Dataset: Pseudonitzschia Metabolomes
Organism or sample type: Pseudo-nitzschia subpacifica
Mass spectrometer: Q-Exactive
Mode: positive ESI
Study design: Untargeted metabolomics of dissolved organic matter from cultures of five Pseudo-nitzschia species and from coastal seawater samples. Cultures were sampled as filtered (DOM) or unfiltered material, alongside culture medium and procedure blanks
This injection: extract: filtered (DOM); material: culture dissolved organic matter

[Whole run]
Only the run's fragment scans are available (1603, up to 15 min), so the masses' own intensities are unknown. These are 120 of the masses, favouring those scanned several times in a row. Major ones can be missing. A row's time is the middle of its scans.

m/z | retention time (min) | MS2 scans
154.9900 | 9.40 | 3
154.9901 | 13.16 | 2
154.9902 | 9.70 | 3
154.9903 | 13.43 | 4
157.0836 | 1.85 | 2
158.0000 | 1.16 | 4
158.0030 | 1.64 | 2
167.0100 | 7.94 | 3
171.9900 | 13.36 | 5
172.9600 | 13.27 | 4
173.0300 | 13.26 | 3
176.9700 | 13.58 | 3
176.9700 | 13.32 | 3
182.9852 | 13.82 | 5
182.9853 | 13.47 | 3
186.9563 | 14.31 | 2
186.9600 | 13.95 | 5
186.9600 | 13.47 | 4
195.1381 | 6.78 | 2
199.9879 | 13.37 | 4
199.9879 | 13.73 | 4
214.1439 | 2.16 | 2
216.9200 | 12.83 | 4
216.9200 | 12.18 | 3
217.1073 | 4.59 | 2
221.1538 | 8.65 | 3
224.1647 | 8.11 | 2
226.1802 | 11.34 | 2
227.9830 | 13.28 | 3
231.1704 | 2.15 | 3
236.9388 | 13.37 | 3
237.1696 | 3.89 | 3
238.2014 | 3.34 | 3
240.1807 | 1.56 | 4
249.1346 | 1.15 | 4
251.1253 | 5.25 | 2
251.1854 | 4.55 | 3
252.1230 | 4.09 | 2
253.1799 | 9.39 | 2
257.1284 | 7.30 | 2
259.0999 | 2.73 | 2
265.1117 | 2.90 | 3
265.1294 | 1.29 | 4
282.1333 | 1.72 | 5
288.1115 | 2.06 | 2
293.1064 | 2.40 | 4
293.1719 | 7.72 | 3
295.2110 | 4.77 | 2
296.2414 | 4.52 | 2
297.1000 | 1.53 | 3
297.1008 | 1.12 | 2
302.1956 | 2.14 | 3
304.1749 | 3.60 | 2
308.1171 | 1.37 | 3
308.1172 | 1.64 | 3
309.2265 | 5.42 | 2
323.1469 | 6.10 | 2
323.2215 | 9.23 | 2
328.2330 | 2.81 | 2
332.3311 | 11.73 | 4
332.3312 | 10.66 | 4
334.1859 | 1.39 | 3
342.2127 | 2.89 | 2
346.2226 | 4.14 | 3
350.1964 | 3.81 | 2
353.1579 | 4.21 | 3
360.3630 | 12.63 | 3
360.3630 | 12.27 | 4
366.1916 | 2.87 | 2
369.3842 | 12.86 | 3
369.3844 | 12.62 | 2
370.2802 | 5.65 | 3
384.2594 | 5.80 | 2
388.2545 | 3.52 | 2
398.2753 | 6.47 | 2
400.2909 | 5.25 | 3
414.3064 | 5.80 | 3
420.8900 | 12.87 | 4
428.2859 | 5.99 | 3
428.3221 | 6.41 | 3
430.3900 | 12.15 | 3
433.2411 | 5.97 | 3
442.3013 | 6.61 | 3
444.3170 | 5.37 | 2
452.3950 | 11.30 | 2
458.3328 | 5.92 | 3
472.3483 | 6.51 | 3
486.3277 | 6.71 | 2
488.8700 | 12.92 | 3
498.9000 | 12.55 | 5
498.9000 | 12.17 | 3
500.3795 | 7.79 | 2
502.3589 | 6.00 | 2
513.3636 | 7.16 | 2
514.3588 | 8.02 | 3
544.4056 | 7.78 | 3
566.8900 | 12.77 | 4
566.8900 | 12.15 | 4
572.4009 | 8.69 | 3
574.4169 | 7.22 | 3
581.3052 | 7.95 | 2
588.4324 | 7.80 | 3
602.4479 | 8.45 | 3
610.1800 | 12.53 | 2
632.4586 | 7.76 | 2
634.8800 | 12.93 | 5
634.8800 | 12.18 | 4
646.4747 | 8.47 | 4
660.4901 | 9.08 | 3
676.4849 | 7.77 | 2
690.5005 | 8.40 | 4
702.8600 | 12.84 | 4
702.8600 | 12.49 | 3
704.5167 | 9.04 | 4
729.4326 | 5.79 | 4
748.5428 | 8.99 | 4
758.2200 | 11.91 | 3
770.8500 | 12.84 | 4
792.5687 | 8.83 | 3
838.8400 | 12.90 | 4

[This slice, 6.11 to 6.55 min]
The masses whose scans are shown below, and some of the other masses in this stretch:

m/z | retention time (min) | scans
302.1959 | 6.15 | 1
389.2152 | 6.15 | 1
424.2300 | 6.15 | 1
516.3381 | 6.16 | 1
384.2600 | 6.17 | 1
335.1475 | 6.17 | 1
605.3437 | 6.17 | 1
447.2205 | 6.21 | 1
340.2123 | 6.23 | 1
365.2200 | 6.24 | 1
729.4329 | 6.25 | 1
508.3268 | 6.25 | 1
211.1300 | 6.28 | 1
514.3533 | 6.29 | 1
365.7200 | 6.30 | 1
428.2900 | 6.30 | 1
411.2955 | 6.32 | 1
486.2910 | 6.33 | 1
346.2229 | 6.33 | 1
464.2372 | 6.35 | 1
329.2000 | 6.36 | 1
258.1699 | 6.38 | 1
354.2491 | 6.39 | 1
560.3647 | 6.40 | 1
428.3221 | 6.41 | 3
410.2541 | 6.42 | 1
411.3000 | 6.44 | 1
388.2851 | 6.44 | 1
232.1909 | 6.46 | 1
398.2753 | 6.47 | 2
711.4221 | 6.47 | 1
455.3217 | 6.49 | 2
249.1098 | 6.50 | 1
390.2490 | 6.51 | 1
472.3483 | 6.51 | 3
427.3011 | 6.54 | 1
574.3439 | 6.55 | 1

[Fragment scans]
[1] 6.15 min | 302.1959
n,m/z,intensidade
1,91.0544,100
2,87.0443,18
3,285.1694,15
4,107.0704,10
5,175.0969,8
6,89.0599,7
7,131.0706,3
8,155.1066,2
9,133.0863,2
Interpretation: Likely 2-[2-[2-(2-phenylmethoxyethoxy)ethoxy]ethoxy]ethanol, OCCOCCOCCOCCOCc1ccccc1 (C15H24O5, [M+NH4]+). Confidence 0.74.
Peak formulas, by exact mass: 87.0443 C4H7O2+; 89.0599 C4H9O2+ from *CCOCCO; 91.0544 C7H7+ benzyl/tropylium; 107.0704 C4H11O3+ from *OCCOCCO; 175.0969 C8H15O4+; 285.1694 C15H25O5+ (NH3 lost)
Candidates for C15H24O5 [M+NH4]+, with the chance of each: 2-[2-[2-(2-phenylmethoxyethoxy)ethoxy]ethoxy]ethanol, OCCOCCOCCOCCOCc1ccccc1: 74%; not listed: 26%

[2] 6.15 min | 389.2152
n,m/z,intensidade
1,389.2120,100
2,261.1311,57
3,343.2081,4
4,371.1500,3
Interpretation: Ion formula probably C17H34NaO8+. Another ion of the same compound would help confirm this. Confidence 0.70.
Peak formulas, by exact mass: 261.1311 C10H22NaO6+; 343.2081 C16H32NaO6+ (CH2O2 lost); 389.2120 precursor

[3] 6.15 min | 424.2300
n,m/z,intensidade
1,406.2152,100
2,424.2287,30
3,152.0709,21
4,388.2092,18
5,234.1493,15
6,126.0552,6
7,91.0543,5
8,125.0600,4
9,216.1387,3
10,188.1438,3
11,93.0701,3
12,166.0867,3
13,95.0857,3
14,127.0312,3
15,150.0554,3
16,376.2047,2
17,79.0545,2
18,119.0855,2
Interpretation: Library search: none. No formula scored well. Mass differences fit 2 H2O to 388.2092. By mass alone: 152.0709 C8H10NO2+, 126.0552 C6H8NO2+, 91.0543 C7H7+.

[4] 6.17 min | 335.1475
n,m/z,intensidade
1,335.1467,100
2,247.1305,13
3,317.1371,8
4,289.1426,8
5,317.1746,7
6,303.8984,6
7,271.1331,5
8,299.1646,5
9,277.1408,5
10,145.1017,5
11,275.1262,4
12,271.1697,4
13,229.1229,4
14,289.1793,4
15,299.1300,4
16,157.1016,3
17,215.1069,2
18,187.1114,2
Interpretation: Ion C16H24NaO6+, likely [M+Na]+ of C16H24O6; structure open. Confidence 0.89.
Peak formulas, by exact mass: 145.1017 C11H13+; 157.1016 C12H13+; 187.1114 C13H15O+; 215.1069 C14H15O2+; 229.1229 C15H17O2+; 247.1305 C13H20NaO3+ (C3H4O3 lost); 275.1262 C14H20NaO4+ (C2H4O2 lost); 277.1408 C14H22NaO4+ (C2H2O2 lost); 289.1426 C15H22NaO4+ (CH2O2 lost); 317.1371 C16H22NaO5+ (H2O lost); 335.1467 precursor

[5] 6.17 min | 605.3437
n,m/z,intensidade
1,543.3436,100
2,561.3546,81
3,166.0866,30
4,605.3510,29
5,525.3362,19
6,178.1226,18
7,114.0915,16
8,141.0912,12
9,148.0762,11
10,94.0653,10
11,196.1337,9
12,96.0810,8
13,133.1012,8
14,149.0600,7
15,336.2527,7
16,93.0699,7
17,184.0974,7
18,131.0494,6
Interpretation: Ion formula probably C32H49N2O9+. Confidence 0.79.
Peak formulas, by exact mass: 93.0699 C7H9+; 94.0653 C6H8N+; 96.0810 C6H10N+; 114.0915 C6H12NO+; 131.0494 C9H7O+; 133.1012 C10H13+; 141.0912 C8H13O2+; 148.0762 C9H10NO+; 149.0600 C9H9O2+; 166.0866 C9H12NO2+; 178.1226 C11H16NO+; 184.0974 C9H14NO3+; 196.1337 C11H18NO2+; 336.2527 C20H34NO3+; 543.3436 C31H47N2O6+ (CH2O3 lost); 561.3546 C31H49N2O7+ (CO2 lost); 605.3510 precursor

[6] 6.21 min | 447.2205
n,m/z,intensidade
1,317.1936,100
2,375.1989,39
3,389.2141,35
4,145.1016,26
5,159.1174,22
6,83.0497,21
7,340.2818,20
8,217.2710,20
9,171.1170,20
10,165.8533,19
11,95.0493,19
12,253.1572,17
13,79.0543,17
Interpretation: Ion formula probably C19H36NaO10+. Another ion of the same compound would help confirm this. Confidence 0.69.
Peak formulas, by exact mass: 79.0543 C6H7+; 83.0497 C5H7O+; 95.0493 C6H7O+; 145.1016 C11H13+; 159.1174 C12H15+; 171.1170 C13H15+; 317.1936 C14H30NaO6+; 375.1989 C16H32NaO8+ (C3H4O2 lost); 389.2141 C17H34NaO8+ (C2H2O2 lost)

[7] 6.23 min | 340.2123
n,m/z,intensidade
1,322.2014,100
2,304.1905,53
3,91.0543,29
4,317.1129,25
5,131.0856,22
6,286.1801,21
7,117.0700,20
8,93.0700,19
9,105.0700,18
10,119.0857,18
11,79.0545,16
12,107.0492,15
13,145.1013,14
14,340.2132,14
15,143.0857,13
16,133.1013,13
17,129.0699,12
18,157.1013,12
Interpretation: The ion is C18H30NO5+. Confidence 1.00.
Peak formulas, by exact mass: 79.0545 C6H7+; 91.0543 C7H7+; 93.0700 C7H9+; 105.0700 C8H9+; 107.0492 C7H7O+; 117.0700 C9H9+; 119.0857 C9H11+; 129.0699 C10H9+; 131.0856 C10H11+; 133.1013 C10H13+; 143.0857 C11H11+; 145.1013 C11H13+; 157.1013 C12H13+; 286.1801 C18H24NO2+ (3 H2O lost); 304.1905 C18H26NO3+ (2 H2O lost); 322.2014 C18H28NO4+ (H2O lost); 340.2132 precursor

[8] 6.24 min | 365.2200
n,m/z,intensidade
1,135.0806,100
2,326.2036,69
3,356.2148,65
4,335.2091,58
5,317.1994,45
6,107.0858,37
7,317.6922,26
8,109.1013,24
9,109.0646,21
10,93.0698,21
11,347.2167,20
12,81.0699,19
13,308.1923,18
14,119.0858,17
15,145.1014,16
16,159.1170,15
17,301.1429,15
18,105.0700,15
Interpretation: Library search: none. No formula scored well. Mass differences fit CH2O to 335.2091. By mass alone: 159.1170 C12H15+, 145.1014 C11H13+, 135.0806 C9H11O+, 119.0858 C9H11+, 109.1013 C8H13+, 107.0858 C8H11+, 105.0700 C8H9+, 93.0698 C7H9+, 81.0699 C6H9+.

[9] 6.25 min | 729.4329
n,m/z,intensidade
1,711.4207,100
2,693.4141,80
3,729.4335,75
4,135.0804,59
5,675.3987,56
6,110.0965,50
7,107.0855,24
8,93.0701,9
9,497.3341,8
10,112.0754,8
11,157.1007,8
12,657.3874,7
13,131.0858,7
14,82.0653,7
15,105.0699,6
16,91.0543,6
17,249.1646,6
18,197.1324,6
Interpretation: Ion C40H61N2O10+, likely [M+H]+ of C40H60N2O10; structure open. Confidence 0.75.
Peak formulas, by exact mass: 82.0653 C5H8N+; 91.0543 C7H7+; 93.0701 C7H9+; 105.0699 C8H9+; 107.0855 C8H11+; 110.0965 C7H12N+; 112.0754 C6H10NO+; 131.0858 C10H11+; 135.0804 C9H11O+; 157.1007 C12H13+; 197.1324 C15H17+; 249.1646 C19H21+; 497.3341 C24H49O10+; 693.4141 C40H57N2O8+ (2 H2O lost); 711.4207 C40H59N2O9+ (H2O lost); 729.4335 precursor

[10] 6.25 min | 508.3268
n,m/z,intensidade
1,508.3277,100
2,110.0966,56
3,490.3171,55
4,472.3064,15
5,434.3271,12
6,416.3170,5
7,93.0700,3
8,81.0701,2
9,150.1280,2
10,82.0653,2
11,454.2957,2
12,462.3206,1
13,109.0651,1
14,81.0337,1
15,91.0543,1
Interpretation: The ion is C28H46NO7+. Confidence 1.00.
Peak formulas, by exact mass: 93.0700 C7H9+; 110.0966 C7H12N+; 416.3170 C26H42NO3+ (C2H4O4 lost); 434.3271 C26H44NO4+ (C2H2O3 lost); 472.3064 C28H42NO5+ (2 H2O lost); 490.3171 C28H44NO6+ (H2O lost); 508.3277 precursor

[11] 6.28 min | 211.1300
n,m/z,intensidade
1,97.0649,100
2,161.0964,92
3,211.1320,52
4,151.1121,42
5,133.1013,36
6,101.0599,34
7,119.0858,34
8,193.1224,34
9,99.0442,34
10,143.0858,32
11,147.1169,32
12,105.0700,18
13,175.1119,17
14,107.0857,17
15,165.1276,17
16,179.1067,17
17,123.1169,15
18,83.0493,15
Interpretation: Ion formula probably C10H20NaO3+. This spectrum alone may not be enough to confirm it. Confidence 0.72.
Peak formulas, by exact mass: 83.0493 C5H7O+; 97.0649 C6H9O+; 99.0442 C5H7O2+; 101.0599 C5H9O2+; 105.0700 C8H9+; 107.0857 C8H11+; 119.0858 C9H11+; 123.1169 C9H15+; 133.1013 C10H13+; 151.1121 C10H15O+; 211.1320 precursor

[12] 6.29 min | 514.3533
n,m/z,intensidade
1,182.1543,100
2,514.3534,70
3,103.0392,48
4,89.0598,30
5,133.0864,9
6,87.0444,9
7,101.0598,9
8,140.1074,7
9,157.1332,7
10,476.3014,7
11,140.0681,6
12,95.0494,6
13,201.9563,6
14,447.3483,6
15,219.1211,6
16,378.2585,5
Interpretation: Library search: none. No formula scored well. By mass alone: 140.1074 C8H14NO+, 133.0864 C6H13O3+, 103.0392 C4H7O3+, 101.0598 C5H9O2+, 95.0494 C6H7O+, 89.0598 C4H9O2+, 87.0444 C4H7O2+.

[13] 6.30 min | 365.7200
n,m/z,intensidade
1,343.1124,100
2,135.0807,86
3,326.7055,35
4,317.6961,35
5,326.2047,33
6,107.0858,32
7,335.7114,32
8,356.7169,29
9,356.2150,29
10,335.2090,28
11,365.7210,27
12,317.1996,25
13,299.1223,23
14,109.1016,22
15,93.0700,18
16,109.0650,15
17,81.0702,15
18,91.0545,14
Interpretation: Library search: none. No formula scored well. By mass alone: 135.0807 C9H11O+, 109.1016 C8H13+, 109.0650 C7H9O+, 107.0858 C8H11+, 93.0700 C7H9+, 91.0545 C7H7+, 81.0702 C6H9+.

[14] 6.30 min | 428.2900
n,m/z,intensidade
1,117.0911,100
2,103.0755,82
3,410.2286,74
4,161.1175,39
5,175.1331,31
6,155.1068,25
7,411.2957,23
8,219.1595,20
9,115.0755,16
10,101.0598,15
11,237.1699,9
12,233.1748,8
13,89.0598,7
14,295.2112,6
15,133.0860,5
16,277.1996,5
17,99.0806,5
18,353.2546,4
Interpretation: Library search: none. No formula scored well. By mass alone: 161.1175 C8H17O3+, 155.1068 C9H15O2+, 133.0860 C6H13O3+, 117.0911 C6H13O2+, 115.0755 C6H11O2+, 103.0755 C5H11O2+, 101.0598 C5H9O2+, 89.0598 C4H9O2+.

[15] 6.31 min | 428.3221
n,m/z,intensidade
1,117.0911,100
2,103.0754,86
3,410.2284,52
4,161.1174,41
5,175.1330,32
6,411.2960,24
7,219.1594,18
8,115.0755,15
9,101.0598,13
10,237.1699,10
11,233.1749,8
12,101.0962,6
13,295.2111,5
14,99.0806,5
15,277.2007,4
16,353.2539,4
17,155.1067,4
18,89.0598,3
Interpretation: Ion C20H46NO8+, likely [M+NH4]+ of C20H42O8; structure open. Confidence 0.97.
Peak formulas, by exact mass: 99.0806 C6H11O+; 101.0598 C5H9O2+; 101.0962 C6H13O+; 103.0754 C5H11O2+; 115.0755 C6H11O2+; 117.0911 C6H13O2+; 161.1174 C8H17O3+; 175.1330 C9H19O3+; 219.1594 C11H23O4+; 233.1749 C12H25O4+; 237.1699 C11H25O5+; 295.2111 C14H31O6+; 411.2960 C20H43O8+ (NH3 lost)

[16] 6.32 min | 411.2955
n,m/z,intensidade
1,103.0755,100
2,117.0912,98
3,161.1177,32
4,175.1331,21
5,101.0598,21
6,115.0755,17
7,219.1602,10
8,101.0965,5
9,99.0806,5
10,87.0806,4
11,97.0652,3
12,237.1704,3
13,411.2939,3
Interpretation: Ion C20H43O8+, likely [M+H]+ of C20H42O8; structure open. Confidence 0.96.
Peak formulas, by exact mass: 87.0806 C5H11O+; 99.0806 C6H11O+; 101.0598 C5H9O2+; 101.0965 C6H13O+; 103.0755 C5H11O2+; 115.0755 C6H11O2+; 117.0912 C6H13O2+; 161.1177 C8H17O3+; 175.1331 C9H19O3+; 219.1602 C11H23O4+; 411.2939 precursor
Candidates for C20H42O8 [M+H]+, with the chance of each: CC(O)COC(C)COC(C)COC(C)COC(C)COC(C)COCCO (in silico): 6%; CC(CO)OCC(C)OCC(C)OCC(C)OCC(C)OCC(C)OCCO (in silico): 5%; CCOCC(O)COC(C)COC(C)COC(C)COC(C)COC(C)CO: 3%; not listed: 86%

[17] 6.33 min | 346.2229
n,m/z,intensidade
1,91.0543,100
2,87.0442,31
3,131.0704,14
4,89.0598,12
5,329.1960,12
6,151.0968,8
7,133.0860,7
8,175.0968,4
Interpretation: The ion is C17H32NO6+. Confidence 0.95.
Peak formulas, by exact mass: 87.0442 C4H7O2+; 89.0598 C4H9O2+; 91.0543 C7H7+; 131.0704 C6H11O3+; 133.0860 C6H13O3+; 151.0968 C6H15O4+; 329.1960 C17H29O6+ (NH3 lost)

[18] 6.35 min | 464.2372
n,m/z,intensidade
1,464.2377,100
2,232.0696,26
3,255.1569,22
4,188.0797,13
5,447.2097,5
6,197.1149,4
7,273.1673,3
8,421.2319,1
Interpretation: Ion formula probably C21H35N3NaO7+. Confidence 0.85.
Peak formulas, by exact mass: 188.0797 C8H11N3NaO+; 197.1149 C9H18NaO3+; 232.0696 C9H11N3NaO3+; 255.1569 C12H24NaO4+; 273.1673 C12H26NaO5+; 421.2319 C20H34N2NaO6+ (HNCO lost); 447.2097 C21H32N2NaO7+ (NH3 lost); 464.2377 precursor

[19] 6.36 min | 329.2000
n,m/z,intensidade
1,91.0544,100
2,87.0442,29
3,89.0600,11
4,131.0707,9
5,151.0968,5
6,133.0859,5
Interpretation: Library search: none. No formula scored well. By mass alone: 151.0968 C6H15O4+, 91.0544 C7H7+, 89.0600 C4H9O2+, 87.0442 C4H7O2+.

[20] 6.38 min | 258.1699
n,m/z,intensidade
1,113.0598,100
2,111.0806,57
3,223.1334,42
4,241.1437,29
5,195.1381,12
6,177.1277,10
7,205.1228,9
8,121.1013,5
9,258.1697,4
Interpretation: The ion is C13H24NO4+. Confidence 1.00.
Peak formulas, by exact mass: 111.0806 C7H11O+; 113.0598 C6H9O2+; 121.1013 C9H13+; 177.1277 C12H17O+; 195.1381 C12H19O2+ (CH5NO2 lost); 205.1228 C13H17O2+ (2 H2O + NH3 lost); 223.1334 C13H19O3+ (H2O + NH3 lost); 241.1437 C13H21O4+ (NH3 lost); 258.1697 precursor

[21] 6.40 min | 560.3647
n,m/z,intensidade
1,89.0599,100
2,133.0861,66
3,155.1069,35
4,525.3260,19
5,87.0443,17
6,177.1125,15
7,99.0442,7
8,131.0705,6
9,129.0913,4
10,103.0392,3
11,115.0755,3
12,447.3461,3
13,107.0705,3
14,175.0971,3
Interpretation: Ion C25H54NO12+, likely [M+NH4]+ of C25H50O12; structure open. Confidence 0.87.
Peak formulas, by exact mass: 87.0443 C4H7O2+; 89.0599 C4H9O2+; 99.0442 C5H7O2+; 129.0913 C7H13O2+; 131.0705 C6H11O3+; 133.0861 C6H13O3+; 155.1069 C9H15O2+; 177.1125 C8H17O4+; 525.3260 C25H49O11+ (H2O + NH3 lost)

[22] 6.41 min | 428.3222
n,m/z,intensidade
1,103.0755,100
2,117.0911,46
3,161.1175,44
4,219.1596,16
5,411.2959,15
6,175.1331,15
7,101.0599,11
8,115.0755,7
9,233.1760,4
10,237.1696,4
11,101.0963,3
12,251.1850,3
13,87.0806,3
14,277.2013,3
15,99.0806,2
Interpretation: Ion C20H46NO8+, likely [M+NH4]+ of C20H42O8; structure open. Confidence 0.99.
Peak formulas, by exact mass: 101.0599 C5H9O2+; 103.0755 C5H11O2+; 115.0755 C6H11O2+; 117.0911 C6H13O2+; 161.1175 C8H17O3+; 175.1331 C9H19O3+; 219.1596 C11H23O4+; 233.1760 C12H25O4+; 237.1696 C11H25O5+; 411.2959 C20H43O8+ (NH3 lost)

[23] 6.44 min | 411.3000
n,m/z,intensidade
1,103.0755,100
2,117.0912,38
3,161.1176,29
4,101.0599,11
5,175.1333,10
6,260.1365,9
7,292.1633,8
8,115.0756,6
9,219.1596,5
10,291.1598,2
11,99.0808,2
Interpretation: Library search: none. No formula scored well. By mass alone: 161.1176 C8H17O3+, 117.0912 C6H13O2+, 115.0756 C6H11O2+, 103.0755 C5H11O2+, 101.0599 C5H9O2+.

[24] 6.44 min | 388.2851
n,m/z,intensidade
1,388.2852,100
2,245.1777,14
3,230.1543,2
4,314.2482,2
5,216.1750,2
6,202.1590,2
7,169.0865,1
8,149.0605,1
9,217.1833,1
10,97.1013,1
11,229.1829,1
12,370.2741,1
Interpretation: Ion formula probably C24H38NO3+. A better scan would help confirm this. Confidence 0.76.
Peak formulas, by exact mass: 97.1013 C7H13+; 149.0605 C9H9O2+; 169.0865 C9H13O3+; 202.1590 C14H20N+; 216.1750 C15H22N+; 230.1543 C15H20NO+; 245.1777 C16H23NO+•; 314.2482 C21H32NO+ (C3H6O2 lost); 370.2741 C24H36NO2+ (H2O lost); 388.2852 precursor

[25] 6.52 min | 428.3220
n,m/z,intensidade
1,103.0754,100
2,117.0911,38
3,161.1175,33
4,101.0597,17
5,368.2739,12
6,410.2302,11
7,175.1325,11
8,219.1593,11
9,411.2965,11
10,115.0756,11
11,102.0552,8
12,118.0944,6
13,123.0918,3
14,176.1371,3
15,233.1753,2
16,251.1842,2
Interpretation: Ion C20H46NO8+, likely [M+NH4]+ of C20H42O8; structure open. Confidence 0.97.
Peak formulas, by exact mass: 101.0597 C5H9O2+; 103.0754 C5H11O2+; 115.0756 C6H11O2+; 117.0911 C6H13O2+; 161.1175 C8H17O3+; 175.1325 C9H19O3+; 219.1593 C11H23O4+; 411.2965 C20H43O8+ (NH3 lost)

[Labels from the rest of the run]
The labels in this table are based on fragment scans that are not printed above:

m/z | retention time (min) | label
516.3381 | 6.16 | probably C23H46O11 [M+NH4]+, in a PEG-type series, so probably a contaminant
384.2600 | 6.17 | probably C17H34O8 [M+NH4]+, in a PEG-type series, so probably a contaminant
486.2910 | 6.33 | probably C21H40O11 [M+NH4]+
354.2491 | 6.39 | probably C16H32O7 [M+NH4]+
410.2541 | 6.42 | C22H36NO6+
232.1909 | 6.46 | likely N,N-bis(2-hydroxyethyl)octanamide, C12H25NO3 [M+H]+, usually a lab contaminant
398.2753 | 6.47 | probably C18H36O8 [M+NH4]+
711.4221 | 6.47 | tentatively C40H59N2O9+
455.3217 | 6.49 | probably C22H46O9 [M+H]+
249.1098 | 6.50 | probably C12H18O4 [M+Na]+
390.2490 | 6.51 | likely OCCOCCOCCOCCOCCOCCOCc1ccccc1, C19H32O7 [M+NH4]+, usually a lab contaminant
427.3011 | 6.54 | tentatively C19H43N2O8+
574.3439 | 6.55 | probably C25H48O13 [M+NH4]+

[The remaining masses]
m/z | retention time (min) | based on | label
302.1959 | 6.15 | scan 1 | likely 2-[2-[2-(2-phenylmethoxyethoxy)ethoxy]ethoxy]ethanol, C15H24O5 [M+NH4]+, usually a lab contaminant
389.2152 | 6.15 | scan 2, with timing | probably [M+Na]+ of the molecule that gives 384.2600 (C17H34O8), in a PEG-type series, so probably a contaminant
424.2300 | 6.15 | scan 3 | unknown
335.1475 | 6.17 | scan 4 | probably C16H24O6 [M+Na]+
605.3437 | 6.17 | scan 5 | tentatively C32H49N2O9+
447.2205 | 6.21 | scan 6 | tentatively C19H36NaO10+
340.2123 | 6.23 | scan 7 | C18H30NO5+
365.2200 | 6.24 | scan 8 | unknown
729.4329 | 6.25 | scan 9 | probably C40H60N2O10 [M+H]+
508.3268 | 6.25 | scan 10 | C28H46NO7+
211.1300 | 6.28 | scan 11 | tentatively C10H20NaO3+
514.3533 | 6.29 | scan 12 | unknown
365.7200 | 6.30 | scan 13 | unknown
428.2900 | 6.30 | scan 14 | unknown
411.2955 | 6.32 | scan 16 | probably C20H42O8 [M+H]+
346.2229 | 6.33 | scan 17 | C17H32NO6+, in a PEG-type series, so probably a contaminant
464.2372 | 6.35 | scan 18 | tentatively C21H35N3NaO7+
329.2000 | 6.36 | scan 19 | unknown
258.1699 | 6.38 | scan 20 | C13H24NO4+, in a PEG-type series, so probably a contaminant
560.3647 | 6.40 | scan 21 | probably C25H50O12 [M+NH4]+, in a PEG-type series, so probably a contaminant
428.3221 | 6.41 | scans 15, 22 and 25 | probably C20H42O8 [M+NH4]+, in a PEG-type series, so probably a contaminant
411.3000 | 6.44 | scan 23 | unknown
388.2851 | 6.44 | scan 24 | tentatively C24H38NO3+
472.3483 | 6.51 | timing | probably [M+NH4]+ of the molecule that gives 455.3217 (C22H46O9)

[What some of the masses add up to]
- At 6.17 min, 2 masses probably come from one molecule, C17H34O8, in a PEG-type series, so probably a contaminant: 384.2600 [M+NH4]+ and 389.2152 [M+Na]+.
- At 6.49 min, 2 masses probably come from one molecule, C22H46O9: 455.3217 [M+H]+ and 472.3483 [M+NH4]+.